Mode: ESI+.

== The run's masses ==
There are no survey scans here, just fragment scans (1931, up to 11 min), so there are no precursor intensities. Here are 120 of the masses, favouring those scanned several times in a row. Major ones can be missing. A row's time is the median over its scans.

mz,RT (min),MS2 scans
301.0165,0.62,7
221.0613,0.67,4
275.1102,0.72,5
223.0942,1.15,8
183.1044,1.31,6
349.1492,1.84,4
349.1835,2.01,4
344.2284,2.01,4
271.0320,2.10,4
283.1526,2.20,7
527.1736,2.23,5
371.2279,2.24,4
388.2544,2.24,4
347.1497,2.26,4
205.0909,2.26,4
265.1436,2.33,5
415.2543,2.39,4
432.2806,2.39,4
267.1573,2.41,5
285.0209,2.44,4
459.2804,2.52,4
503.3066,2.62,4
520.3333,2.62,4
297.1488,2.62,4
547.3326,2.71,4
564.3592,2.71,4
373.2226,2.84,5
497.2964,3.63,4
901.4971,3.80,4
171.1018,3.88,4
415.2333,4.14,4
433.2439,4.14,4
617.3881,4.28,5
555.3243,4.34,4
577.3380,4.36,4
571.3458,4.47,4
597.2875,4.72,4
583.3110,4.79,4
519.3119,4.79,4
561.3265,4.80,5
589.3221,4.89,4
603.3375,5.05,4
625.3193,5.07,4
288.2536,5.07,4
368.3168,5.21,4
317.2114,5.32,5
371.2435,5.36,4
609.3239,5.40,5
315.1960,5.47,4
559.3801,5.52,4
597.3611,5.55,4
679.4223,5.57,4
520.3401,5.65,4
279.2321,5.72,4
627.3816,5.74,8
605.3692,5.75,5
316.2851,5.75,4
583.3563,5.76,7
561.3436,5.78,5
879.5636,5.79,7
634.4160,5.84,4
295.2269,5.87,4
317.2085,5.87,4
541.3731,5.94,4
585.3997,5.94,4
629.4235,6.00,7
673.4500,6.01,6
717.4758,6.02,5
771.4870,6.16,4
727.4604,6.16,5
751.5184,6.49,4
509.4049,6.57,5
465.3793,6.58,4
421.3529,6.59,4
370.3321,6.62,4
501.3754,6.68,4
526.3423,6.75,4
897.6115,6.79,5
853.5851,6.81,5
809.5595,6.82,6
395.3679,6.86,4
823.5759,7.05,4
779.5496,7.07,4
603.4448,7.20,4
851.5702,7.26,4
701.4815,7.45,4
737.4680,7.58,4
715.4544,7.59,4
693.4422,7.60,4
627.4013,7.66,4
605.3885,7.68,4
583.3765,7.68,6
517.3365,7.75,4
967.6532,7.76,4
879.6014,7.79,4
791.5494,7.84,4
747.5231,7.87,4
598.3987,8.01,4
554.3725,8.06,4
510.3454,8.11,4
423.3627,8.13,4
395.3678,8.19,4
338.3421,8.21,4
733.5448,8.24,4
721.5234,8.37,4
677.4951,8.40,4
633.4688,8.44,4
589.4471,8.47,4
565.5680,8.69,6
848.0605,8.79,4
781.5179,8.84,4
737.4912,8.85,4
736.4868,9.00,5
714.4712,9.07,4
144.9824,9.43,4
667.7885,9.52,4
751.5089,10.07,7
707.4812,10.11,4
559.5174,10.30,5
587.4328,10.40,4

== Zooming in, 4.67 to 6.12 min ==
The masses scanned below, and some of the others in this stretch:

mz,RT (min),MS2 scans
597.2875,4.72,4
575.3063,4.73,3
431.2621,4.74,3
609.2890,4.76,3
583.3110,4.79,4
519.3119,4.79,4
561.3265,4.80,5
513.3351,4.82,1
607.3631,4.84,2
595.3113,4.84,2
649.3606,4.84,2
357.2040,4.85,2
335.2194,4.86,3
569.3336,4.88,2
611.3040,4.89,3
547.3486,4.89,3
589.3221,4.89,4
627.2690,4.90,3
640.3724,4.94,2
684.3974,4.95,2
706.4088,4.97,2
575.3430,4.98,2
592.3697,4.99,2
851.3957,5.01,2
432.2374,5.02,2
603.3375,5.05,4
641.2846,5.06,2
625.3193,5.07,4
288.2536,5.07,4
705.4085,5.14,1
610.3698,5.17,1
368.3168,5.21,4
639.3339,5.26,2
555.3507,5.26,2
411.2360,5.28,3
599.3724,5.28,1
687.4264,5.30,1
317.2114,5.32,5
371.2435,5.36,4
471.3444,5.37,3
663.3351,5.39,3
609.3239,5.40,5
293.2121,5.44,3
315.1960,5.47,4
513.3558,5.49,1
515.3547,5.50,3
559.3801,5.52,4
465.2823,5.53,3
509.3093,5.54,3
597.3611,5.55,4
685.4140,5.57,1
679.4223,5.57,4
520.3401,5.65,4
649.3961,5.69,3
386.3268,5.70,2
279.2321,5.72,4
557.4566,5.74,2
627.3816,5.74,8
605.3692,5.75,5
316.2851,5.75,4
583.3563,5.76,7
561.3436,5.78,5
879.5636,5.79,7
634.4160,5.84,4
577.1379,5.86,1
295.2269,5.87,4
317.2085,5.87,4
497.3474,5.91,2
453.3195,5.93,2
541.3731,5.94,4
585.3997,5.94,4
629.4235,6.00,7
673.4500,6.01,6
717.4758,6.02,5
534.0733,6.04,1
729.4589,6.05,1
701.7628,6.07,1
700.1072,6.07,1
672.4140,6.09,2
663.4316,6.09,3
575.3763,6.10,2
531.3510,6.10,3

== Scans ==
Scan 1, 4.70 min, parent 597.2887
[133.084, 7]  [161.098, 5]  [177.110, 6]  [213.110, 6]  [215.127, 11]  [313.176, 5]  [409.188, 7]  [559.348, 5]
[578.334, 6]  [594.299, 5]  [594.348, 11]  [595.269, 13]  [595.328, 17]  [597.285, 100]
Tentative composition C28H46NaO12+. This scan alone may not settle the call.

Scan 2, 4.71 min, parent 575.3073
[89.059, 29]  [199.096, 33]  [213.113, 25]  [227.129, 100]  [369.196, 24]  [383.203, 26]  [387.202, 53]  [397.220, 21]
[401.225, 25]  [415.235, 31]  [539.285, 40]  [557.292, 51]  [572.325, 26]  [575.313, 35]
Precursor loses 2 H2O to 539.285. Tentative composition C28H47O12+. This scan alone may not settle the call.

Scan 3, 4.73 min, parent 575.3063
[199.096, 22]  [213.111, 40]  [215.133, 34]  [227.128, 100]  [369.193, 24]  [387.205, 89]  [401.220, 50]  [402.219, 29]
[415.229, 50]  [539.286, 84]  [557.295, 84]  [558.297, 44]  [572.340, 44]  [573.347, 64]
Precursor loses H2O to 557.295, 2 H2O to 539.286. Tentative composition C28H47O12+. This scan alone may not settle the call.

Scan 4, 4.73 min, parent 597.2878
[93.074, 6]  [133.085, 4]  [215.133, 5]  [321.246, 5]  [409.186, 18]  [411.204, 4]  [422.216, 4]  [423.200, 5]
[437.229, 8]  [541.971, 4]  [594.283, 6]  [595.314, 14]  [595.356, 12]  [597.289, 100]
Tentative composition C28H46NaO12+. This scan alone may not settle the call.

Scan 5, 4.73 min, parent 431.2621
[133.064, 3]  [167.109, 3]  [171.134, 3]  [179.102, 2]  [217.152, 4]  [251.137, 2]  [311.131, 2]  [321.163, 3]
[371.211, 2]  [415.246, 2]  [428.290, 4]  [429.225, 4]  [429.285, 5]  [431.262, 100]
Tentative composition C20H40NaO8+. Another ion of the same compound would help confirm this.

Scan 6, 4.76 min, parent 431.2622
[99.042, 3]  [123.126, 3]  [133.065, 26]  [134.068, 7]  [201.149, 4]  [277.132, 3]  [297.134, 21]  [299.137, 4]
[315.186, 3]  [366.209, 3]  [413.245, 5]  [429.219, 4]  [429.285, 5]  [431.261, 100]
Tentative composition C20H40NaO8+. Another ion of the same compound would help confirm this.

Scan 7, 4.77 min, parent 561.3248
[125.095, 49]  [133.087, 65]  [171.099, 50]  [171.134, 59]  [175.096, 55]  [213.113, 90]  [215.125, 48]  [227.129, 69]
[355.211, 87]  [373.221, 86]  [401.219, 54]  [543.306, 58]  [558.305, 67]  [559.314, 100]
Tentative composition C28H49O11+. This scan alone may not settle the call.

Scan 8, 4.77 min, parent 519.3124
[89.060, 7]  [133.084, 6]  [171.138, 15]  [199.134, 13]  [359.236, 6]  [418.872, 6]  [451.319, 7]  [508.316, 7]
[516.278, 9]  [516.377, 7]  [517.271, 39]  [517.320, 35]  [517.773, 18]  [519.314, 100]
Tentative composition C24H48NaO10+. Another ion of the same compound would help confirm this.

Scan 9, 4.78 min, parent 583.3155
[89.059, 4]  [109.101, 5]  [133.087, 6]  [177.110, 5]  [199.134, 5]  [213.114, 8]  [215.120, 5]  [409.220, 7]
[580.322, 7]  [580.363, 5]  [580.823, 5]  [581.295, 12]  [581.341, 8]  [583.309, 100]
Small ions: 109.101 C8H13+, 89.059 C4H9O2+. No confident formula. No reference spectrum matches.

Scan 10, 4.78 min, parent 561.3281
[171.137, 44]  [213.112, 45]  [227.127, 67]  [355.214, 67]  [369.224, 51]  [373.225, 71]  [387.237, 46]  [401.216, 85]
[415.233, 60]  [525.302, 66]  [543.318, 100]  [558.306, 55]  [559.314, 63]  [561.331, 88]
Precursor loses H2O to 543.318. No confident formula. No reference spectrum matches.

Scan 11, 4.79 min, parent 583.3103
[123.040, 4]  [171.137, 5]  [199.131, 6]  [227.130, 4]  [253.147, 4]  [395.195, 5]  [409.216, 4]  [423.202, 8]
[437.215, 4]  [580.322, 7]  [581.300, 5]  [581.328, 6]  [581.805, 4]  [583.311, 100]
Ion formula C28H48NaO11+; adduct and structure open. Another ion of the same compound would help confirm this.

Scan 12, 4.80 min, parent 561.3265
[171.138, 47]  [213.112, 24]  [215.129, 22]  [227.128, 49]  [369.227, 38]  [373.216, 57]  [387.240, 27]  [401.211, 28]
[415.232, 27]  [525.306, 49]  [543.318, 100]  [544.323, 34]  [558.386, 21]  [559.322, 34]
Precursor loses 2 H2O to 525.306. Ion formula C28H49O11+; adduct and structure open. Estimated probability 0.93.

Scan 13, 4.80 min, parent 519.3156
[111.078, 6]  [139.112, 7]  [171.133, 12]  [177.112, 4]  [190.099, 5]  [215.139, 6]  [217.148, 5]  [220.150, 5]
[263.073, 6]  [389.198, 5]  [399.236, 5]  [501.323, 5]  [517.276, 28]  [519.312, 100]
Tentative composition C24H48NaO10+. Another ion of the same compound would help confirm this.

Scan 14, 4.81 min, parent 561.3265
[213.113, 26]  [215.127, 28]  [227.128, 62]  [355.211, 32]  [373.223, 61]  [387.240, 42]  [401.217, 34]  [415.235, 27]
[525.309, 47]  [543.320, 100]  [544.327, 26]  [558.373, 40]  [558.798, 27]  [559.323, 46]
Ion formula C28H49O11+; adduct and structure open. This scan alone may not settle the call.

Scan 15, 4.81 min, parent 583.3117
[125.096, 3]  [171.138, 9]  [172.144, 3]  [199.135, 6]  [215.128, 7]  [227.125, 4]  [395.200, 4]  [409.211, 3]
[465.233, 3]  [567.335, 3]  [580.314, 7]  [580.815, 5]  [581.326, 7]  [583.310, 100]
Tentative composition C28H48NaO11+. Another ion of the same compound would help confirm this.

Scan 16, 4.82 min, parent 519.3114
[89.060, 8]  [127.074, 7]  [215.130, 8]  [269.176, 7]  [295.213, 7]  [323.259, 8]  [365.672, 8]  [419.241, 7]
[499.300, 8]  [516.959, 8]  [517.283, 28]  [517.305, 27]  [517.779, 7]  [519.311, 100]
Tentative composition C24H48NaO10+. Another ion of the same compound would help confirm this.

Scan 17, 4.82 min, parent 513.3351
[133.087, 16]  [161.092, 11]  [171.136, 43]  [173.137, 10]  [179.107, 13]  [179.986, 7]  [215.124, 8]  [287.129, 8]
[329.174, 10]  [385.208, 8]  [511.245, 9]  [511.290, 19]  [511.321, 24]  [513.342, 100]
No confident formula. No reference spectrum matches.

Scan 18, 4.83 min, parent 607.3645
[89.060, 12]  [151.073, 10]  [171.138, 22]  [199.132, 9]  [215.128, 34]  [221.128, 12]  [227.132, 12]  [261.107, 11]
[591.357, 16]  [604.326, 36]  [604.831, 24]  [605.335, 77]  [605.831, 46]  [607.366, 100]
Small ions: 171.138 C10H19O2+, 89.060 C4H9O2+. No confident formula. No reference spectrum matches.

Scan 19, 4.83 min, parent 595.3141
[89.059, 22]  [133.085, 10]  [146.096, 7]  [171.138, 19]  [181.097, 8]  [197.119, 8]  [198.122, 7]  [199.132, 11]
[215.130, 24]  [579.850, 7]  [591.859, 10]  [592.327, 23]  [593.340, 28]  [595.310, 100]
Small ions: 171.138 C10H19O2+, 146.096 C10H12N+, 89.059 C4H9O2+. No confident formula. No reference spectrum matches.

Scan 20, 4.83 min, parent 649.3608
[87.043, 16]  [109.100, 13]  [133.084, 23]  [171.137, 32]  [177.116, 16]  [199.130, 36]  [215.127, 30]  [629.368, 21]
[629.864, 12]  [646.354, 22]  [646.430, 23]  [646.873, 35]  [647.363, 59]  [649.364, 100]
No confident formula. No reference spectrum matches.

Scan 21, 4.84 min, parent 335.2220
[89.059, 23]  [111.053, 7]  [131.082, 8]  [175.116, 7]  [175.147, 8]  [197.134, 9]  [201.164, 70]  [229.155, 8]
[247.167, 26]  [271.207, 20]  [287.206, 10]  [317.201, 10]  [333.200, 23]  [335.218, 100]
Small ions: 131.082 C5H11N2O2+, 89.059 C4H9O2+. No confident formula. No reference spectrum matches.

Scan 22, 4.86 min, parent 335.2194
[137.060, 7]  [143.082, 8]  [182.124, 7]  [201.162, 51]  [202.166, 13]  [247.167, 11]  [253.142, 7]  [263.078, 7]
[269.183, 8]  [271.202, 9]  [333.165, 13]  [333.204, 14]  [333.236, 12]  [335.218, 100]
Precursor loses CH2O2 + H2O to 271.202. Tentative composition C18H32NaO4+.

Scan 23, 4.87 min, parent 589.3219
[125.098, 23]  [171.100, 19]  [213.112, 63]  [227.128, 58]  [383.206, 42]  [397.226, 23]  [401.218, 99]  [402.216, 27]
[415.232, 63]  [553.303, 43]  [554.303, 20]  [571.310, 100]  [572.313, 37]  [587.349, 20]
Precursor loses H2O to 571.310. Ion formula C29H49O12+; adduct and structure open. This scan alone may not settle the call.

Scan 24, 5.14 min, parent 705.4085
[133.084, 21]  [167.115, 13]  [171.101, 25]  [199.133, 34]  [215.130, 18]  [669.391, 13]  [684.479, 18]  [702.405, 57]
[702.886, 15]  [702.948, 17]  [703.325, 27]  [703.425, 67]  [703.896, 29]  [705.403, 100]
Small ions: 171.101 C9H15O3+. No confident formula. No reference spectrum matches.

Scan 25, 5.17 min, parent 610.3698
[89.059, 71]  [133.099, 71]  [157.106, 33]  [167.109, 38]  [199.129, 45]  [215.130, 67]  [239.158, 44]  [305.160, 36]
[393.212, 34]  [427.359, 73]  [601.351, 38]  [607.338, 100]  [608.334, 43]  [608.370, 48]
Small ions: 89.059 C4H9O2+. No confident formula. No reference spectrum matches.

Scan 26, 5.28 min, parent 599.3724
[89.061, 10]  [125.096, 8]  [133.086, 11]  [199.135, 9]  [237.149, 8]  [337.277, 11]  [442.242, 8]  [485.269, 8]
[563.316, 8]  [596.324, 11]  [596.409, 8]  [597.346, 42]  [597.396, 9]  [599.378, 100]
Small ions: 133.086 C6H13O3+, 125.096 C8H13O+. No confident formula. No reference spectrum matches.

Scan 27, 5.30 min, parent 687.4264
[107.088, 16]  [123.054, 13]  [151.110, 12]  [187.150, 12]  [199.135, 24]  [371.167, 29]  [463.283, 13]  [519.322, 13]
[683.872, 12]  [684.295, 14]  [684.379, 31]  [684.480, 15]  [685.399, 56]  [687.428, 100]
No confident formula. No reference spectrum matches.

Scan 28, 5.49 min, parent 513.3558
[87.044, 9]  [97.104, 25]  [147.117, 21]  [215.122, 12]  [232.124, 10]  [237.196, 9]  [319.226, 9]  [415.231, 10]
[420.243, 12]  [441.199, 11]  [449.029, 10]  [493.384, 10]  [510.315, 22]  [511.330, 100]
Small ions: 147.117 C11H15+, 87.044 C4H7O2+. No confident formula. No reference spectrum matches.

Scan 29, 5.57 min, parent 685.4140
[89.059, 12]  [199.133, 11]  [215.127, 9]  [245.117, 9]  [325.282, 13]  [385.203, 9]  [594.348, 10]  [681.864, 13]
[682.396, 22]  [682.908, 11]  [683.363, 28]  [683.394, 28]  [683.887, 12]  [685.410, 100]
Precursor loses C3H9NO2 to 594.348. Small ions: 89.059 C4H9O2+. No confident formula. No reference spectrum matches.

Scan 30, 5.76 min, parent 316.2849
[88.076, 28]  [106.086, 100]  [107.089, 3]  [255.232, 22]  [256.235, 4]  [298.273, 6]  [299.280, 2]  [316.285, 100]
Ion formula C18H38NO3+; adduct and structure open. Estimated probability 1.00. Class: Fatty Acyls.

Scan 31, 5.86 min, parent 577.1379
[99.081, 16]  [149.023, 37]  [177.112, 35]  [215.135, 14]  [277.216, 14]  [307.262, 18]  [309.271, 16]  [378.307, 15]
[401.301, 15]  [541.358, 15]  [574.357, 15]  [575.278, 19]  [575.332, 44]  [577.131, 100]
Small ions: 99.081 C6H11O+. No confident formula. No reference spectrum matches.

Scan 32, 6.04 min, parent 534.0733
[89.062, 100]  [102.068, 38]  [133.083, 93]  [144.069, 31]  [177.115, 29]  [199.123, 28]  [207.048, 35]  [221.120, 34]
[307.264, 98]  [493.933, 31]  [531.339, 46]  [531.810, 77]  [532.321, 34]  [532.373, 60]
No confident formula. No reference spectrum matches.

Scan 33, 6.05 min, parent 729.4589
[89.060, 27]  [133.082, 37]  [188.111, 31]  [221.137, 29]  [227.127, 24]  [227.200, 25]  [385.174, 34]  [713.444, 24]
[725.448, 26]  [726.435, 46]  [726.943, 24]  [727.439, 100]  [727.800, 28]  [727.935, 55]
Small ions: 89.060 C4H9O2+. No confident formula. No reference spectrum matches.

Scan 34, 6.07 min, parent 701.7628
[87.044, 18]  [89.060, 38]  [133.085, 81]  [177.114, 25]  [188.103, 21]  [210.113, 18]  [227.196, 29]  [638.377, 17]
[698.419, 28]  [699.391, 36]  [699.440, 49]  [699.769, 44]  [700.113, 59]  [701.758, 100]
Small ions: 89.060 C4H9O2+, 87.044 C4H7O2+. No confident formula. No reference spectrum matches.

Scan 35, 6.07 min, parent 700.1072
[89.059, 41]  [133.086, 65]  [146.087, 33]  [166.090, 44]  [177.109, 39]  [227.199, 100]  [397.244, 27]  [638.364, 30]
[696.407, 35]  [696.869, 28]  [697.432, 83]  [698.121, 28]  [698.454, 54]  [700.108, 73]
Small ions: 133.086 C6H13O3+, 89.059 C4H9O2+. No confident formula. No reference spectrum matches.

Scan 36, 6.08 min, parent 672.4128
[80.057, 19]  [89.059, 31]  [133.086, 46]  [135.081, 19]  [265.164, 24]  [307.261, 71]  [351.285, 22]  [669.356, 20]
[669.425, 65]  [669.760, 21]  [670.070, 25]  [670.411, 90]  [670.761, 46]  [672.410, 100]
Small ions: 133.086 C6H13O3+, 89.059 C4H9O2+. No confident formula. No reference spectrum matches.

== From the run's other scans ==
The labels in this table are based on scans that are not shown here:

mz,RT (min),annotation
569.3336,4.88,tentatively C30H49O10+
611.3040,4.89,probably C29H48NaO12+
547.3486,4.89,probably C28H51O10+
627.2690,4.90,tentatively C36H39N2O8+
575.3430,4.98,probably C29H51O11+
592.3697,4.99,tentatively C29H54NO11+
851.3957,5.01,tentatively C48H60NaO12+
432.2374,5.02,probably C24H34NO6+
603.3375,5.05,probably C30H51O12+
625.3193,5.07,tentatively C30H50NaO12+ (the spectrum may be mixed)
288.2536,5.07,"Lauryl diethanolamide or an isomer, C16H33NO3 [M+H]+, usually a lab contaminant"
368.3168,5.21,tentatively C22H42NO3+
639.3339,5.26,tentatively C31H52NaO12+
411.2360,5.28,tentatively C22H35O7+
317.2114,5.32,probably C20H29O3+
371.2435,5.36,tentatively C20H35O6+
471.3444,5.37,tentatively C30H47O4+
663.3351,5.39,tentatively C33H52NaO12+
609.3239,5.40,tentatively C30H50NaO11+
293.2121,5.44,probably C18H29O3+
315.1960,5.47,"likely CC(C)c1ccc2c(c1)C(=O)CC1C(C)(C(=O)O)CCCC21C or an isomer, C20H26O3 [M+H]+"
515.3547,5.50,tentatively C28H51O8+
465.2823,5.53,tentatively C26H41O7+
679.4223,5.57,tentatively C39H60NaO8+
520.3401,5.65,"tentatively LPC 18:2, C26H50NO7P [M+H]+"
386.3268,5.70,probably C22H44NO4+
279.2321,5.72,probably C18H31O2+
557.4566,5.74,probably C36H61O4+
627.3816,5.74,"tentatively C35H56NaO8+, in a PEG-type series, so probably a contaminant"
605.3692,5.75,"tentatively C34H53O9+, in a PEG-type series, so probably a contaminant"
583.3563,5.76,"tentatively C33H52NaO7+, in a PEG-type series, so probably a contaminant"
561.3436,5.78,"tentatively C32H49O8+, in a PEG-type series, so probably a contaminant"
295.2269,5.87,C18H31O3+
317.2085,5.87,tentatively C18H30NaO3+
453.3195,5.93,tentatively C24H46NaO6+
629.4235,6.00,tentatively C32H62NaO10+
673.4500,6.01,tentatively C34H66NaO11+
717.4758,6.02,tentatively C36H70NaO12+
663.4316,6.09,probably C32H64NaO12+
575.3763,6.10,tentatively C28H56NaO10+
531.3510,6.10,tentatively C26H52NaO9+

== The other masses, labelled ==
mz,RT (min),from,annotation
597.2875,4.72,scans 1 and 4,tentatively C28H46NaO12+
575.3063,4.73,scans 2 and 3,tentatively C28H47O12+
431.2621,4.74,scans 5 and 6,tentatively C20H40NaO8+
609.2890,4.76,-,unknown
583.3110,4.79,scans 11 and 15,probably C28H48NaO11+
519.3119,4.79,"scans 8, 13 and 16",tentatively C24H48NaO10+
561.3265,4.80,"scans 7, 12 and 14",tentatively C28H49O11+
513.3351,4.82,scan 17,unknown
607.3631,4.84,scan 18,unknown
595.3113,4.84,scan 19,unknown
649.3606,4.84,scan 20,unknown
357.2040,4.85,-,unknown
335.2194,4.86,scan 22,tentatively C18H32NaO4+
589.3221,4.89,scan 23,probably C29H49O12+
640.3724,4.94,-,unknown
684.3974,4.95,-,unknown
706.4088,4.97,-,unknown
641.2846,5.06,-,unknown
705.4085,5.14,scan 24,unknown
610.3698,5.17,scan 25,unknown
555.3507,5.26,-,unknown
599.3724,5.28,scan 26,unknown
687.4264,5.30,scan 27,unknown
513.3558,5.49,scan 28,unknown
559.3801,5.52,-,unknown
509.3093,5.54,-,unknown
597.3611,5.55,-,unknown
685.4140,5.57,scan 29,unknown
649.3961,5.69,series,"probably a PEG-type polymer or detergent, in a series 44.026 Da apart in neutral mass"
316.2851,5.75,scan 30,C18H38NO3+
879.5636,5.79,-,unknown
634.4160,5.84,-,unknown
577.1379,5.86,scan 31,unknown
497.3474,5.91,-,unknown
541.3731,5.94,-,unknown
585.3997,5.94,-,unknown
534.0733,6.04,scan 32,unknown
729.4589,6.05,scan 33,unknown
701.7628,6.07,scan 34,unknown
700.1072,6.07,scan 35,unknown
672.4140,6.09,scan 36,unknown